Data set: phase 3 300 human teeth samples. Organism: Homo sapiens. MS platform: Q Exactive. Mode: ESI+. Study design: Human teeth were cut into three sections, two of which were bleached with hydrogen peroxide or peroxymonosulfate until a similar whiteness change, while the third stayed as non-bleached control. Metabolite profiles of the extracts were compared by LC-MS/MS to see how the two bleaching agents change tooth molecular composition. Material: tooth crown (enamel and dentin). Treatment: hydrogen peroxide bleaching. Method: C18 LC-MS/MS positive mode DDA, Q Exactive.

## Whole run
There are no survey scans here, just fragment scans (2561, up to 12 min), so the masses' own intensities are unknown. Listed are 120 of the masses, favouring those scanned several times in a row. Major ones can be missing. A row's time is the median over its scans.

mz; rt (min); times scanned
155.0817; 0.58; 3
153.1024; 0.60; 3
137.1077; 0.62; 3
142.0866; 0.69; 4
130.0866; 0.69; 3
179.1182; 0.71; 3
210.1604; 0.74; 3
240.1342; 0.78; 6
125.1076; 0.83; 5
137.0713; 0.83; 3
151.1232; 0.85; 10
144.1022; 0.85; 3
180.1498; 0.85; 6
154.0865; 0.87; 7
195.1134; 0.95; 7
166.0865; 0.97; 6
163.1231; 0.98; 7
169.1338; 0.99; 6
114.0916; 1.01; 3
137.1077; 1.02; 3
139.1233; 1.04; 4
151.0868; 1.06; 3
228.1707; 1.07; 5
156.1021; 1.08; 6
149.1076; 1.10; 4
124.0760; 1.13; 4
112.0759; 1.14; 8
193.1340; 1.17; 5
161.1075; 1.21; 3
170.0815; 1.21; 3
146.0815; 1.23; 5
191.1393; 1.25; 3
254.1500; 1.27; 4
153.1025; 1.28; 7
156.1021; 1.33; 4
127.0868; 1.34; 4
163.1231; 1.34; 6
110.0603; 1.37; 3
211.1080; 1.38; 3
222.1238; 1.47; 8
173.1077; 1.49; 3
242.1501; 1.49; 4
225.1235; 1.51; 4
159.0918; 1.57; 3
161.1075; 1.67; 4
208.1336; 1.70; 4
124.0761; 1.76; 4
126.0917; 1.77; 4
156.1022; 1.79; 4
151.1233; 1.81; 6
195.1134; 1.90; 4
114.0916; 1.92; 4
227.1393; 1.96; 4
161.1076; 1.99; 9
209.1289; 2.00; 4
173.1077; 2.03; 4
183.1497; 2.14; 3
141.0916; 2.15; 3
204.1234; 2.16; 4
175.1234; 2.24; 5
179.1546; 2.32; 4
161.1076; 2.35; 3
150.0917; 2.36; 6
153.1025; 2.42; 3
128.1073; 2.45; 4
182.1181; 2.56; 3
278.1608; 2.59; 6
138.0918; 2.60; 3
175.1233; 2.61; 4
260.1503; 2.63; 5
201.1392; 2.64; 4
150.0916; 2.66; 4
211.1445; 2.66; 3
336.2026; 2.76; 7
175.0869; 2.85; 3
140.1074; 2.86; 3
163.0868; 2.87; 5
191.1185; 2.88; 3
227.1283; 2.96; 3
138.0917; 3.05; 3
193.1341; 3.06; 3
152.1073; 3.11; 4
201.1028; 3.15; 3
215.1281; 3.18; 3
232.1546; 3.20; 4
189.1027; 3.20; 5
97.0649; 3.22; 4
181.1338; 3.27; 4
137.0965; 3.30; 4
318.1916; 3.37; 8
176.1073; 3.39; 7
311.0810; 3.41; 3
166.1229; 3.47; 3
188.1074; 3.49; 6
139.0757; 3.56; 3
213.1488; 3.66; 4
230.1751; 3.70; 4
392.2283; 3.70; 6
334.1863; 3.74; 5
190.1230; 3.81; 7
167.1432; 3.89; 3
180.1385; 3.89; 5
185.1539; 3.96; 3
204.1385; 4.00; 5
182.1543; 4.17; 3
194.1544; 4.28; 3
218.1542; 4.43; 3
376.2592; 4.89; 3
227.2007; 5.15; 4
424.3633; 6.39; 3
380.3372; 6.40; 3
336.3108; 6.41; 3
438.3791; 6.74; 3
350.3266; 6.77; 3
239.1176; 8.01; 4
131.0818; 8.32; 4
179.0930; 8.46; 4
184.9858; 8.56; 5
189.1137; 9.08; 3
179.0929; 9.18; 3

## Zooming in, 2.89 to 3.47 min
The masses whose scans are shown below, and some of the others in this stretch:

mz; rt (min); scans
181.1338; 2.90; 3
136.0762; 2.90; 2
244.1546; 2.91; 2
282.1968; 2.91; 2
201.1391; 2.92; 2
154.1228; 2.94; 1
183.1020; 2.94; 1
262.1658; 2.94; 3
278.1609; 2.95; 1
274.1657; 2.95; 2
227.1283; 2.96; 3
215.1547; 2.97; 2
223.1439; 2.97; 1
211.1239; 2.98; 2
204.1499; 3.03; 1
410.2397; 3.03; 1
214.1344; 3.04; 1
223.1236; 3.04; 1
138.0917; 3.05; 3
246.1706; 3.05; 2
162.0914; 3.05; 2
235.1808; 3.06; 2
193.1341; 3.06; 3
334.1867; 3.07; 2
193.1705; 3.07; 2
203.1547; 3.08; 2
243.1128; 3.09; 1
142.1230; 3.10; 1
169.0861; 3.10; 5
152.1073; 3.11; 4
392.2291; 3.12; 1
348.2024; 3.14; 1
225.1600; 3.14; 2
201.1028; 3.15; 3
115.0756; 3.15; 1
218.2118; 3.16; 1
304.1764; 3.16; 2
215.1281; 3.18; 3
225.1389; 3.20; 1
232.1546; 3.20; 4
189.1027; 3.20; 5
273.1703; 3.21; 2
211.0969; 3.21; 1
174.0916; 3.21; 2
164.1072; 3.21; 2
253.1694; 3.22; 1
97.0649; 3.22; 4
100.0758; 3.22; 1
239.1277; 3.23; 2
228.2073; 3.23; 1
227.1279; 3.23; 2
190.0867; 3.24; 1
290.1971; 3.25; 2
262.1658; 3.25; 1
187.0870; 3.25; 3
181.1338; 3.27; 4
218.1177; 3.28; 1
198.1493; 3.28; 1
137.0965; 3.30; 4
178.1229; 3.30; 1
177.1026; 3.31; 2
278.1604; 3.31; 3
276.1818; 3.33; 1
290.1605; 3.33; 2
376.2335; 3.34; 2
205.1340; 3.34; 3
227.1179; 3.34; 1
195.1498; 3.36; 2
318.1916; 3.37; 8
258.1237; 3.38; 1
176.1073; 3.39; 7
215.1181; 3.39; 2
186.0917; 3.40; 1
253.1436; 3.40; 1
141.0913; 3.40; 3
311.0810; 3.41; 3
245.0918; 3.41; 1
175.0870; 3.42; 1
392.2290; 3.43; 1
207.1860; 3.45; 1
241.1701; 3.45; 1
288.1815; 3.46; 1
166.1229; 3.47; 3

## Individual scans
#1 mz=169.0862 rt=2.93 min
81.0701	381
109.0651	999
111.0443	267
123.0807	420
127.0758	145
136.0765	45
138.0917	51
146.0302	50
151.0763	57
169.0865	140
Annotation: The ion is C9H13O3+.
Fragment ions:
  81.0701: C6H9+
  109.0651: C7H9O+
  111.0443: C6H7O2+
  123.0807: C8H11O+
  127.0758: C7H11O2+
  151.0763: C9H11O2+
  169.0865: precursor

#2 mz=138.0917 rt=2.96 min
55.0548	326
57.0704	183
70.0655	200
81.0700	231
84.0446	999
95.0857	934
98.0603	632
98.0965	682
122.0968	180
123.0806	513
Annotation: The ion is C8H12NO+.
Fragment ions:
  55.0548: C4H7+
  57.0704: C4H9+
  70.0655: C4H8N+
  81.0700: C6H9+
  84.0446: C4H6NO+
  95.0857: C7H11+
  98.0603: C5H8NO+

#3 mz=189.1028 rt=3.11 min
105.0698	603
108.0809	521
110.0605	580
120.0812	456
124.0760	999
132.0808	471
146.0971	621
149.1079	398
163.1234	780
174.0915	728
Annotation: The ion is C11H13N2O+. A better scan would help confirm this.
Fragment ions:
  105.0698: C8H9+
  108.0809: C7H10N+
  110.0605: C6H8NO+
  120.0812: C8H10N+
  124.0760: C7H10NO+
  132.0808: C9H10N+
  146.0971: C10H12N+

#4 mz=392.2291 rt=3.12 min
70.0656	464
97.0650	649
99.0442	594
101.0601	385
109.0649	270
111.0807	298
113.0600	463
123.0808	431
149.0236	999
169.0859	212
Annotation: The ion is C18H34NO8+. A better scan would help confirm this.
Fragment ions:
  97.0650: C6H9O+
  99.0442: C5H7O2+
  101.0601: C5H9O2+
  109.0649: C7H9O+
  111.0807: C7H11O+
  113.0600: C6H9O2+
  123.0808: C8H11O+
  149.0236: C8H5O3+
  169.0859: C9H13O3+

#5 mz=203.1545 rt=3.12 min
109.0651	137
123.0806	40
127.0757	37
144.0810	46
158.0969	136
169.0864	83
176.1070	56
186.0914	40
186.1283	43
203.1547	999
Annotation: Best ion formula, uncertain: C13H19N2+. A better scan would help confirm this.

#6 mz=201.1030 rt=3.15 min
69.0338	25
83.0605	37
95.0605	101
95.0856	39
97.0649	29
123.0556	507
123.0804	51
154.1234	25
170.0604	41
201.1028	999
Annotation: C12H13N2O+; most likely C12H12N2O as [M+H]+. No structure assigned.
Fragment ions:
  69.0338: C4H5O+
  83.0605: C4H7N2+
  95.0605: C5H7N2+
  123.0556: C6H7N2O+
  123.0804: C8H11O+
  170.0604: C11H8NO+
  201.1028: precursor

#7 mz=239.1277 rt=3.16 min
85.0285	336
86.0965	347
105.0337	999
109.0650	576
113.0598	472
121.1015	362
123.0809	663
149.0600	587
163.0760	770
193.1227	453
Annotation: Mass differences fit CH2O2 to 193.1227. Fragments with one fitting formula: 123.0809 C8H11O+, 121.1015 C9H13+, 109.0650 C7H9O+, 86.0965 C5H12N+, 85.0285 C4H5O2+. Commonly read as 86.0965 (leucine or isoleucine immonium), though other structures fit. No formula scored well. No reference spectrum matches.

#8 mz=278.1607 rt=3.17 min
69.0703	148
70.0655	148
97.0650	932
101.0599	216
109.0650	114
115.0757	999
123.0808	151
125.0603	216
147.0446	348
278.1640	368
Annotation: C12H24NO6+; most likely C12H20O6 as [M+NH4]+. No structure assigned.
Fragment ions:
  69.0703: C5H9+
  97.0650: C6H9O+
  101.0599: C5H9O2+
  109.0650: C7H9O+
  115.0757: C6H11O2+
  123.0808: C8H11O+
  125.0603: C7H9O2+
  147.0446: C9H7O2+

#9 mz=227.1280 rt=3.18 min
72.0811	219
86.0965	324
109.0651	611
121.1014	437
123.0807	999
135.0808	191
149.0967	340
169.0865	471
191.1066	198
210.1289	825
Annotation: Mass differences fit 2 H2O to 191.1066. Fragments with one fitting formula: 149.0967 C10H13O+, 135.0808 C9H11O+, 123.0807 C8H11O+, 121.1014 C9H13+, 109.0651 C7H9O+, 86.0965 C5H12N+, 72.0811 C4H10N+. Commonly read as 86.0965 (leucine or isoleucine immonium), though other structures fit. No formula scored well. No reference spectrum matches.

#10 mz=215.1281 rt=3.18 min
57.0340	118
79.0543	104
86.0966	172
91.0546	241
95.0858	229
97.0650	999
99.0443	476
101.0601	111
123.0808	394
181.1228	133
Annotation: Fragments with one fitting formula: 123.0808 C8H11O+, 101.0601 C5H9O2+, 99.0443 C5H7O2+, 97.0650 C6H9O+, 95.0858 C7H11+, 86.0966 C5H12N+, 79.0543 C6H7+, 57.0340 C3H5O+. Commonly read as 86.0966 (leucine or isoleucine immonium), though other structures fit. No formula scored well. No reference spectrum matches.

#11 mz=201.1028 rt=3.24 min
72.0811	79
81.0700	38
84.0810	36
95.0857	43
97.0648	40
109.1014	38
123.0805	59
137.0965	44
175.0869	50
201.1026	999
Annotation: Ion C12H13N2O+; neutral C12H12N2O, RDBE 8; structure open.
Fragment ions:
  81.0700: C6H9+
  97.0648: C6H9O+
  123.0805: C8H11O+
  175.0869: C10H11N2O+
  201.1026: precursor

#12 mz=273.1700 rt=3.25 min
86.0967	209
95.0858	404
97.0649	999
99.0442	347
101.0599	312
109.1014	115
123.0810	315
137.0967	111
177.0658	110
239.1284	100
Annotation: Fragments with one fitting formula: 137.0967 C9H13O+, 123.0810 C8H11O+, 109.1014 C8H13+, 101.0599 C5H9O2+, 99.0442 C5H7O2+, 97.0649 C6H9O+, 95.0858 C7H11+, 86.0967 C5H12N+. Commonly read as 86.0967 (leucine or isoleucine immonium), though other structures fit. No formula scored well. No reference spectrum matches.

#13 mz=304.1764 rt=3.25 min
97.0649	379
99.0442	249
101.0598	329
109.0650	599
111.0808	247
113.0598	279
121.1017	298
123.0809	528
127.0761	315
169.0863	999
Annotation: C14H26NO6+; most likely C14H22O6 as [M+NH4]+. No structure assigned.
Fragment ions:
  97.0649: C6H9O+
  99.0442: C5H7O2+
  101.0598: C5H9O2+
  109.0650: C7H9O+
  111.0808: C7H11O+
  113.0598: C6H9O2+
  121.1017: C9H13+
  123.0809: C8H11O+
  127.0761: C7H11O2+
  169.0863: C9H13O3+

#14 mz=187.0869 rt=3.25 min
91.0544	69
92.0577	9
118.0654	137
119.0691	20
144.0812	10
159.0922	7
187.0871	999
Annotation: The ion is C11H11N2O+.
Fragment ions:
  91.0544: C7H7+
  118.0654: C8H8N+
  144.0812: C10H10N+
  159.0922: C10H11N2+
  187.0871: precursor

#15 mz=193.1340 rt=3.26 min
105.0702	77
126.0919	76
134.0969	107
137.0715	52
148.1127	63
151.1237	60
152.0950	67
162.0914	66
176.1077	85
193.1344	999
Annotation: Best ion formula, uncertain: C11H17N2O+.
Fragment ions:
  105.0702: C8H9+
  126.0919: C7H12NO+
  134.0969: C9H12N+
  137.0715: C7H9N2O+
  148.1127: C10H14N+
  151.1237: C9H15N2+
  152.0950: C8H12N2O+•
  162.0914: C10H12NO+
  176.1077: C11H14NO+
  193.1344: precursor

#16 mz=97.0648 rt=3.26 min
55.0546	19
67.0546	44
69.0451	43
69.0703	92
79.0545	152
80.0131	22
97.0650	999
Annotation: The ion is C6H9O+.
Fragment ions:
  55.0546: C4H7+
  67.0546: C5H7+
  69.0703: C5H9+
  79.0545: C6H7+
  97.0650: precursor

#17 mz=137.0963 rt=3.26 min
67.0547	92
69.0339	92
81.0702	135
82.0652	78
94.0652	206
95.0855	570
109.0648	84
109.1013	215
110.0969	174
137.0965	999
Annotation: The ion is C9H13O+.
Fragment ions:
  67.0547: C5H7+
  69.0339: C4H5O+
  81.0702: C6H9+
  95.0855: C7H11+
  109.0648: C7H9O+
  109.1013: C8H13+
  137.0965: precursor
Ranked candidates for C9H12O [M+H]+:
  4-Ethyl-2-methylphenol, CCc1ccc(O)c(C)c1 (5%)
  2-Ethyl-6-methylphenol, CCc1cccc(C)c1O (4%)
  Cc1ccc(C(C)O)cc1 (4%)
  2-Ethyl-4-methylphenol, CCc1cc(C)ccc1O (3%)
  not listed (84%)

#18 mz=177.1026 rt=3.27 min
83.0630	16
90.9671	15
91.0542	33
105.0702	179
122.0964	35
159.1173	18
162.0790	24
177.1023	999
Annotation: The ion is C10H13N2O+.
Fragment ions:
  91.0542: C7H7+
  105.0702: C8H9+
  122.0964: C8H12N+
  162.0790: C9H10N2O+•
  177.1023: precursor

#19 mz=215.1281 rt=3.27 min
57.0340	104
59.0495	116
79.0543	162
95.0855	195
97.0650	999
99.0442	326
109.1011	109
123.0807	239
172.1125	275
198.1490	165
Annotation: Tentative formulas, best first: C11H19O4+, score 0.64. Assuming C11H19O4+: peaks explained: 123.0807 C8H11O+, 109.1011 C8H13+, 99.0442 C5H7O2+, 97.0650 C6H9O+, 95.0855 C7H11+, 79.0543 C6H7+, 59.0495 C3H7O+, 57.0340 C3H5O+. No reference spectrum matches.

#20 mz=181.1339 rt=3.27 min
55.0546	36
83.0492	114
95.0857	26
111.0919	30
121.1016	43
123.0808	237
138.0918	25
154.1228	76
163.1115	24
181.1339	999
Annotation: C10H17N2O+; most likely C10H16N2O as [M+H]+. No structure assigned.
Fragment ions:
  55.0546: C4H7+
  83.0492: C5H7O+
  95.0857: C7H11+
  111.0919: C6H11N2+
  121.1016: C9H13+
  123.0808: C8H11O+
  138.0918: C8H12NO+
  154.1228: C9H16NO+
  181.1339: precursor

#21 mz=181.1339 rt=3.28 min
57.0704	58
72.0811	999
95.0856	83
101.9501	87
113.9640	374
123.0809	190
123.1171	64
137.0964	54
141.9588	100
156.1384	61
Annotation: C10H17N2O+; most likely C10H16N2O as [M+H]+. No structure assigned.
Fragment ions:
  57.0704: C4H9+
  72.0811: C4H10N+
  95.0856: C7H11+
  123.0809: C8H11O+
  123.1171: C9H15+
  137.0964: C9H13O+

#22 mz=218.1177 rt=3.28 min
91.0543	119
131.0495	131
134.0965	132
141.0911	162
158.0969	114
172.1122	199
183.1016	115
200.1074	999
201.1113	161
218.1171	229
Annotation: C13H16NO2+; most likely C13H15NO2 as [M+H]+. No structure assigned.
Fragment ions:
  91.0543: C7H7+
  131.0495: C9H7O+
  134.0965: C9H12N+
  141.0911: C8H13O2+
  158.0969: C11H12N+
  172.1122: C12H14N+
  200.1074: C13H14NO+
  218.1171: precursor

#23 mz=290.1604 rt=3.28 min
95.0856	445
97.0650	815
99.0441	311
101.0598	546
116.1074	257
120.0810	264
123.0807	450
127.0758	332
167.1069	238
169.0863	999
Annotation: The ion is C13H24NO6+.
Fragment ions:
  95.0856: C7H11+
  97.0650: C6H9O+
  99.0441: C5H7O2+
  101.0598: C5H9O2+
  123.0807: C8H11O+
  127.0758: C7H11O2+
  167.1069: C10H15O2+
  169.0863: C9H13O3+

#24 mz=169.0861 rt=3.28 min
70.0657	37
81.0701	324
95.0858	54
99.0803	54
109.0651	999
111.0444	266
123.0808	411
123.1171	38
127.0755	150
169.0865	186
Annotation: The ion is C9H13O3+.
Fragment ions:
  81.0701: C6H9+
  95.0858: C7H11+
  99.0803: C6H11O+
  109.0651: C7H9O+
  111.0444: C6H7O2+
  123.0808: C8H11O+
  127.0755: C7H11O2+
  169.0865: precursor

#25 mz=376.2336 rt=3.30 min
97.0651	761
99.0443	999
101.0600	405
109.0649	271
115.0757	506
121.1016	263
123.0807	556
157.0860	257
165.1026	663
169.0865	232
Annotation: C18H34NO7+; most likely C18H30O7 as [M+NH4]+. No structure assigned.
Fragment ions:
  97.0651: C6H9O+
  99.0443: C5H7O2+
  101.0600: C5H9O2+
  109.0649: C7H9O+
  115.0757: C6H11O2+
  121.1016: C9H13+
  123.0807: C8H11O+
  157.0860: C8H13O3+
  169.0865: C9H13O3+

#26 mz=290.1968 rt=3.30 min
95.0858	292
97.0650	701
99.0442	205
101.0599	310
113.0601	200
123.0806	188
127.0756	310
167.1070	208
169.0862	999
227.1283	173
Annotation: C14H28NO5+; most likely C14H24O5 as [M+NH4]+. No structure assigned.
Fragment ions:
  95.0858: C7H11+
  97.0650: C6H9O+
  99.0442: C5H7O2+
  101.0599: C5H9O2+
  113.0601: C6H9O2+
  123.0806: C8H11O+
  127.0756: C7H11O2+
  227.1283: C12H19O4+

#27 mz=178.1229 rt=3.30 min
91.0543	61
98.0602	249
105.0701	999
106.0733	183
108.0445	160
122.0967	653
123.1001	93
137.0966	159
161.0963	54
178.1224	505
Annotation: The ion is C11H16NO+.
Fragment ions:
  91.0543: C7H7+
  98.0602: C5H8NO+
  105.0701: C8H9+
  108.0445: C6H6NO+
  122.0967: C8H12N+
  137.0966: C9H13O+
  161.0963: C11H13O+
  178.1224: precursor

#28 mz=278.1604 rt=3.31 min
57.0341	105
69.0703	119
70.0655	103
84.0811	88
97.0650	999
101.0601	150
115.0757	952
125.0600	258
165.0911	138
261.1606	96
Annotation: Tentative formulas, best first: C12H24NO6+, score 0.79. Assuming C12H24NO6+: assigned ions: 165.0911 C10H13O2+, 125.0600 C7H9O2+, 115.0757 C6H11O2+, 101.0601 C5H9O2+, 97.0650 C6H9O+, 69.0703 C5H9+, 57.0341 C3H5O+. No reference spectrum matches.

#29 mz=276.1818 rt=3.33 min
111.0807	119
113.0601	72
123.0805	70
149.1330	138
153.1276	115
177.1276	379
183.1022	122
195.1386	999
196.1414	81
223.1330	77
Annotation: C13H26NO5+; most likely C13H22O5 as [M+NH4]+. No structure assigned.
Fragment ions:
  111.0807: C7H11O+
  113.0601: C6H9O2+
  123.0805: C8H11O+
  149.1330: C11H17+
  153.1276: C10H17O+
  177.1276: C12H17O+
  183.1022: C10H15O3+
  195.1386: C12H19O2+
  223.1330: C13H19O3+

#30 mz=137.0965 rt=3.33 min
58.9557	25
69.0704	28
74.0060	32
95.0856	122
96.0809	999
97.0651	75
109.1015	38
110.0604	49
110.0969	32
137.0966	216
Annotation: Best ion formula, uncertain: C9H13O+. Much of the strong signal is not assigned to this ion.

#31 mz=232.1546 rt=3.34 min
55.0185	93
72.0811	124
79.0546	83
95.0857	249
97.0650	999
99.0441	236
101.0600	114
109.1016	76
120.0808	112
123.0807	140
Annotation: C11H22NO4+; most likely C11H18O4 as [M+NH4]+. No structure assigned.
Fragment ions:
  55.0185: C3H3O+
  79.0546: C6H7+
  95.0857: C7H11+
  97.0650: C6H9O+
  99.0441: C5H7O2+
  101.0600: C5H9O2+
  109.1016: C8H13+
  123.0807: C8H11O+

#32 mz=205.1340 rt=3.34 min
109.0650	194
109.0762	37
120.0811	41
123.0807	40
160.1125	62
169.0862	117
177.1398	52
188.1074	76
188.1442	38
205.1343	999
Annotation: The ion is C12H17N2O+.
Fragment ions:
  109.0650: C7H9O+
  109.0762: C6H9N2+
  120.0811: C8H10N+
  123.0807: C8H11O+
  160.1125: C11H14N+
  177.1398: C11H17N2+
  188.1074: C12H14NO+
  205.1343: precursor

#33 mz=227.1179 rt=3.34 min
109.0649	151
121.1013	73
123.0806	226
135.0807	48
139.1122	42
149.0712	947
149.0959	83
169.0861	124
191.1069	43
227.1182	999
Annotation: The ion is C14H15N2O+.
Fragment ions:
  109.0649: C7H9O+
  123.0806: C8H11O+
  135.0807: C9H11O+
  149.0712: C8H9N2O+
  149.0959: C10H13O+
  227.1182: precursor

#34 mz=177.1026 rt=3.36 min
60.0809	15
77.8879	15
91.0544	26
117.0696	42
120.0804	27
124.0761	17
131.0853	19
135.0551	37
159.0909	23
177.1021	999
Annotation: The ion is C10H13N2O+.
Fragment ions:
  91.0544: C7H7+
  117.0696: C9H9+
  120.0804: C8H10N+
  124.0761: C7H10NO+
  135.0551: C7H7N2O+
  177.1021: precursor

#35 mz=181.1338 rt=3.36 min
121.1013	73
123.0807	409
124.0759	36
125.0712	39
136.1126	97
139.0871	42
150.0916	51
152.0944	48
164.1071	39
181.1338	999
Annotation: The ion is C10H17N2O+.
Fragment ions:
  121.1013: C9H13+
  123.0807: C8H11O+
  124.0759: C7H10NO+
  125.0712: C6H9N2O+
  136.1126: C9H14N+
  139.0871: C7H11N2O+
  150.0916: C9H12NO+
  152.0944: C8H12N2O+•
  164.1071: C10H14NO+
  181.1338: precursor

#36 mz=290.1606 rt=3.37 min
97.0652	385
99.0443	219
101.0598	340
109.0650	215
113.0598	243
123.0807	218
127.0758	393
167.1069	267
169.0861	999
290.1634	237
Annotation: C13H24NO6+; most likely C13H20O6 as [M+NH4]+. No structure assigned.
Fragment ions:
  97.0652: C6H9O+
  99.0443: C5H7O2+
  101.0598: C5H9O2+
  109.0650: C7H9O+
  113.0598: C6H9O2+
  123.0807: C8H11O+
  127.0758: C7H11O2+
  167.1069: C10H15O2+
  169.0861: C9H13O3+
  290.1634: precursor

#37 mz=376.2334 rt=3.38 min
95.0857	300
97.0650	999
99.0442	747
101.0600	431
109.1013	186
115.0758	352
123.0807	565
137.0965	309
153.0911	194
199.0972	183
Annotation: C18H34NO7+; most likely C18H30O7 as [M+NH4]+. No structure assigned.
Fragment ions:
  95.0857: C7H11+
  97.0650: C6H9O+
  99.0442: C5H7O2+
  101.0600: C5H9O2+
  109.1013: C8H13+
  115.0758: C6H11O2+
  123.0807: C8H11O+
  137.0965: C9H13O+
  153.0911: C9H13O2+
  199.0972: C10H15O4+

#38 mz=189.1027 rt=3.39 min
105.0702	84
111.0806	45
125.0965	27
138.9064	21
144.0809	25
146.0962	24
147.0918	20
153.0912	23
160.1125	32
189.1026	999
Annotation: The ion is C11H13N2O+. A better scan would help confirm this.
Fragment ions:
  105.0702: C8H9+
  111.0806: C7H11O+
  144.0809: C10H10N+
  146.0962: C10H12N+
  147.0918: C9H11N2+
  189.1026: precursor

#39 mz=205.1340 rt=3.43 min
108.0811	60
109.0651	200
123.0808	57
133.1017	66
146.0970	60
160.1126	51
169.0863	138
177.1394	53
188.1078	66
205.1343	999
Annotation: The ion is C12H17N2O+.
Fragment ions:
  108.0811: C7H10N+
  109.0651: C7H9O+
  123.0808: C8H11O+
  133.1017: C10H13+
  146.0970: C10H12N+
  160.1126: C11H14N+
  177.1394: C11H17N2+
  188.1078: C12H14NO+
  205.1343: precursor

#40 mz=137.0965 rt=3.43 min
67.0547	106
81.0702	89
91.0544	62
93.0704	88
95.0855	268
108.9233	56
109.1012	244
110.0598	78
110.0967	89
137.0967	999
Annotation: The ion is C9H13O+.
Fragment ions:
  67.0547: C5H7+
  81.0702: C6H9+
  91.0544: C7H7+
  93.0704: C7H9+
  95.0855: C7H11+
  109.1012: C8H13+
  137.0967: precursor
Ranked candidates for C9H12O [M+H]+:
  4-Ethyl-2-methylphenol, CCc1ccc(O)c(C)c1 (5%)
  2-Ethyl-6-methylphenol, CCc1cccc(C)c1O (4%)
  Cc1ccc(C(C)O)cc1 (4%)
  2-Ethyl-4-methylphenol, CCc1cc(C)ccc1O (3%)
  not listed (84%)

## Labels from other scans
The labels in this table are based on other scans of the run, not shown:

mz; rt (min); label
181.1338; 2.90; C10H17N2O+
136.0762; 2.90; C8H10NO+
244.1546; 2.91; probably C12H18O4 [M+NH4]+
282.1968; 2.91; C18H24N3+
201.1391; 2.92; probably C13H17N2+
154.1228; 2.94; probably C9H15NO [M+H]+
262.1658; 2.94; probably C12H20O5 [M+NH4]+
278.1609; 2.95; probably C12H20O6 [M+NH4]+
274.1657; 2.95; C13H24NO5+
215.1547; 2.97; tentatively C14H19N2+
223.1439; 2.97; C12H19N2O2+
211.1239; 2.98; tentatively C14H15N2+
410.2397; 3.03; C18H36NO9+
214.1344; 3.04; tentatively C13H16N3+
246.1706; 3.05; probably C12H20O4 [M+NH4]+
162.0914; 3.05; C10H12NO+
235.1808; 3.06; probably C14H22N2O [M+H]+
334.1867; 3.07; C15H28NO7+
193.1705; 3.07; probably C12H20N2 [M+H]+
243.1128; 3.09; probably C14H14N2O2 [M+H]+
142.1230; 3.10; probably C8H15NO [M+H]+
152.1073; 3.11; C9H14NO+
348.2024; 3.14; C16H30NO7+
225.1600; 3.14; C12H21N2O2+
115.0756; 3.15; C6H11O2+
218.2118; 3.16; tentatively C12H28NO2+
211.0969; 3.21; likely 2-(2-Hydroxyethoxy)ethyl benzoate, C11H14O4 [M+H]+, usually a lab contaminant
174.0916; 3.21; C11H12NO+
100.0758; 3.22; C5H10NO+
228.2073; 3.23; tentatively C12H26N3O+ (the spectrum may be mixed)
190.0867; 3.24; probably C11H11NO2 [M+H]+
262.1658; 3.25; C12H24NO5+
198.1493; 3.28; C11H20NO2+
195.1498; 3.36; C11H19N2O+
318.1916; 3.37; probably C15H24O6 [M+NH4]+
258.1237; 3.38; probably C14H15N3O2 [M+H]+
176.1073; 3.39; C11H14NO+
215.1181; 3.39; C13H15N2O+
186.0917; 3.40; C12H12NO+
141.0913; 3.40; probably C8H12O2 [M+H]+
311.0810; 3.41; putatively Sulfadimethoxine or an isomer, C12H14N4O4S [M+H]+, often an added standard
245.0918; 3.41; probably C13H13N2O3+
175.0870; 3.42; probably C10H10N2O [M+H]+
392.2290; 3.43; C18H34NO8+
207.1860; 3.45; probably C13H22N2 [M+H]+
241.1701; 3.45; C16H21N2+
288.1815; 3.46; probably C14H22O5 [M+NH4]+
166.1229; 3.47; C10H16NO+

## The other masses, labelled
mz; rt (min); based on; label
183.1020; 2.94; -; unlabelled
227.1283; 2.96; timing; probably [M+H-H2O]+ of the molecule that gives 262.1658 (C12H20O5)
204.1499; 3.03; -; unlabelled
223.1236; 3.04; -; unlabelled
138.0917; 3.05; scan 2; C8H12NO+
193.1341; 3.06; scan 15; tentatively C11H17N2O+
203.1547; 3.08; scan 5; tentatively C13H19N2+
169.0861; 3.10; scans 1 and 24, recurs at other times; C9H13O3+ (perhaps background, or a peak's tail)
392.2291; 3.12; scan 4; probably C18H34NO8+
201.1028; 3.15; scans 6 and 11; probably C12H12N2O [M+H]+
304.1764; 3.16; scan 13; probably C14H22O6 [M+NH4]+
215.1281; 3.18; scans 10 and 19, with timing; probably [M+H]+ of the molecule that gives 232.1546 (C11H18O4)
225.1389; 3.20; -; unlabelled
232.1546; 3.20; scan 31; probably C11H18O4 [M+NH4]+
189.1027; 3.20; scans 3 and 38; probably C11H13N2O+
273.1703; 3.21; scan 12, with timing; probably [M+H]+ of the molecule that gives 290.1971 (C14H24O5)
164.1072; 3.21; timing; probably [M+H-NH3]+ of the molecule that gives 181.1338 (C10H16N2O)
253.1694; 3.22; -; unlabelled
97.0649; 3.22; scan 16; C6H9O+
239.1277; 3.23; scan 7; unlabelled
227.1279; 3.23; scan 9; unlabelled
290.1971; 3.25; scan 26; probably C14H24O5 [M+NH4]+
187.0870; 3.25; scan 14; C11H11N2O+
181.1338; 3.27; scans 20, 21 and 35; probably C10H16N2O [M+H]+
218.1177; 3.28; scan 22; probably C13H15NO2 [M+H]+
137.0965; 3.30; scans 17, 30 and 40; C9H13O+
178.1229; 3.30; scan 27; C11H16NO+
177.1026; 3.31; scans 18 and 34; C10H13N2O+
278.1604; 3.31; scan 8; probably C12H20O6 [M+NH4]+
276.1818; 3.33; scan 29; probably C13H22O5 [M+NH4]+
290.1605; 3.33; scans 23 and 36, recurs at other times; probably C13H20O6 [M+NH4]+ (perhaps background, or a peak's tail)
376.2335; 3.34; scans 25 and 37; probably C18H30O7 [M+NH4]+
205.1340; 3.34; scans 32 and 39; C12H17N2O+
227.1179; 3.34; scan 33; C14H15N2O+
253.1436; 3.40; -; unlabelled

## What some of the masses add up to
- At 2.94 min, 2 masses probably come from one molecule, C12H20O5: 262.1658 [M+NH4]+ and 227.1283 [M+H-H2O]+.
- At 3.20 min, 2 masses probably come from one molecule, C11H18O4: 232.1546 [M+NH4]+ and 215.1281 [M+H]+.
- At 3.25 min, 2 masses probably come from one molecule, C14H24O5: 290.1971 [M+NH4]+ and 273.1703 [M+H]+.
- At 3.27 min, 2 masses probably come from one molecule, C10H16N2O: 181.1338 [M+H]+ and 164.1072 [M+H-NH3]+.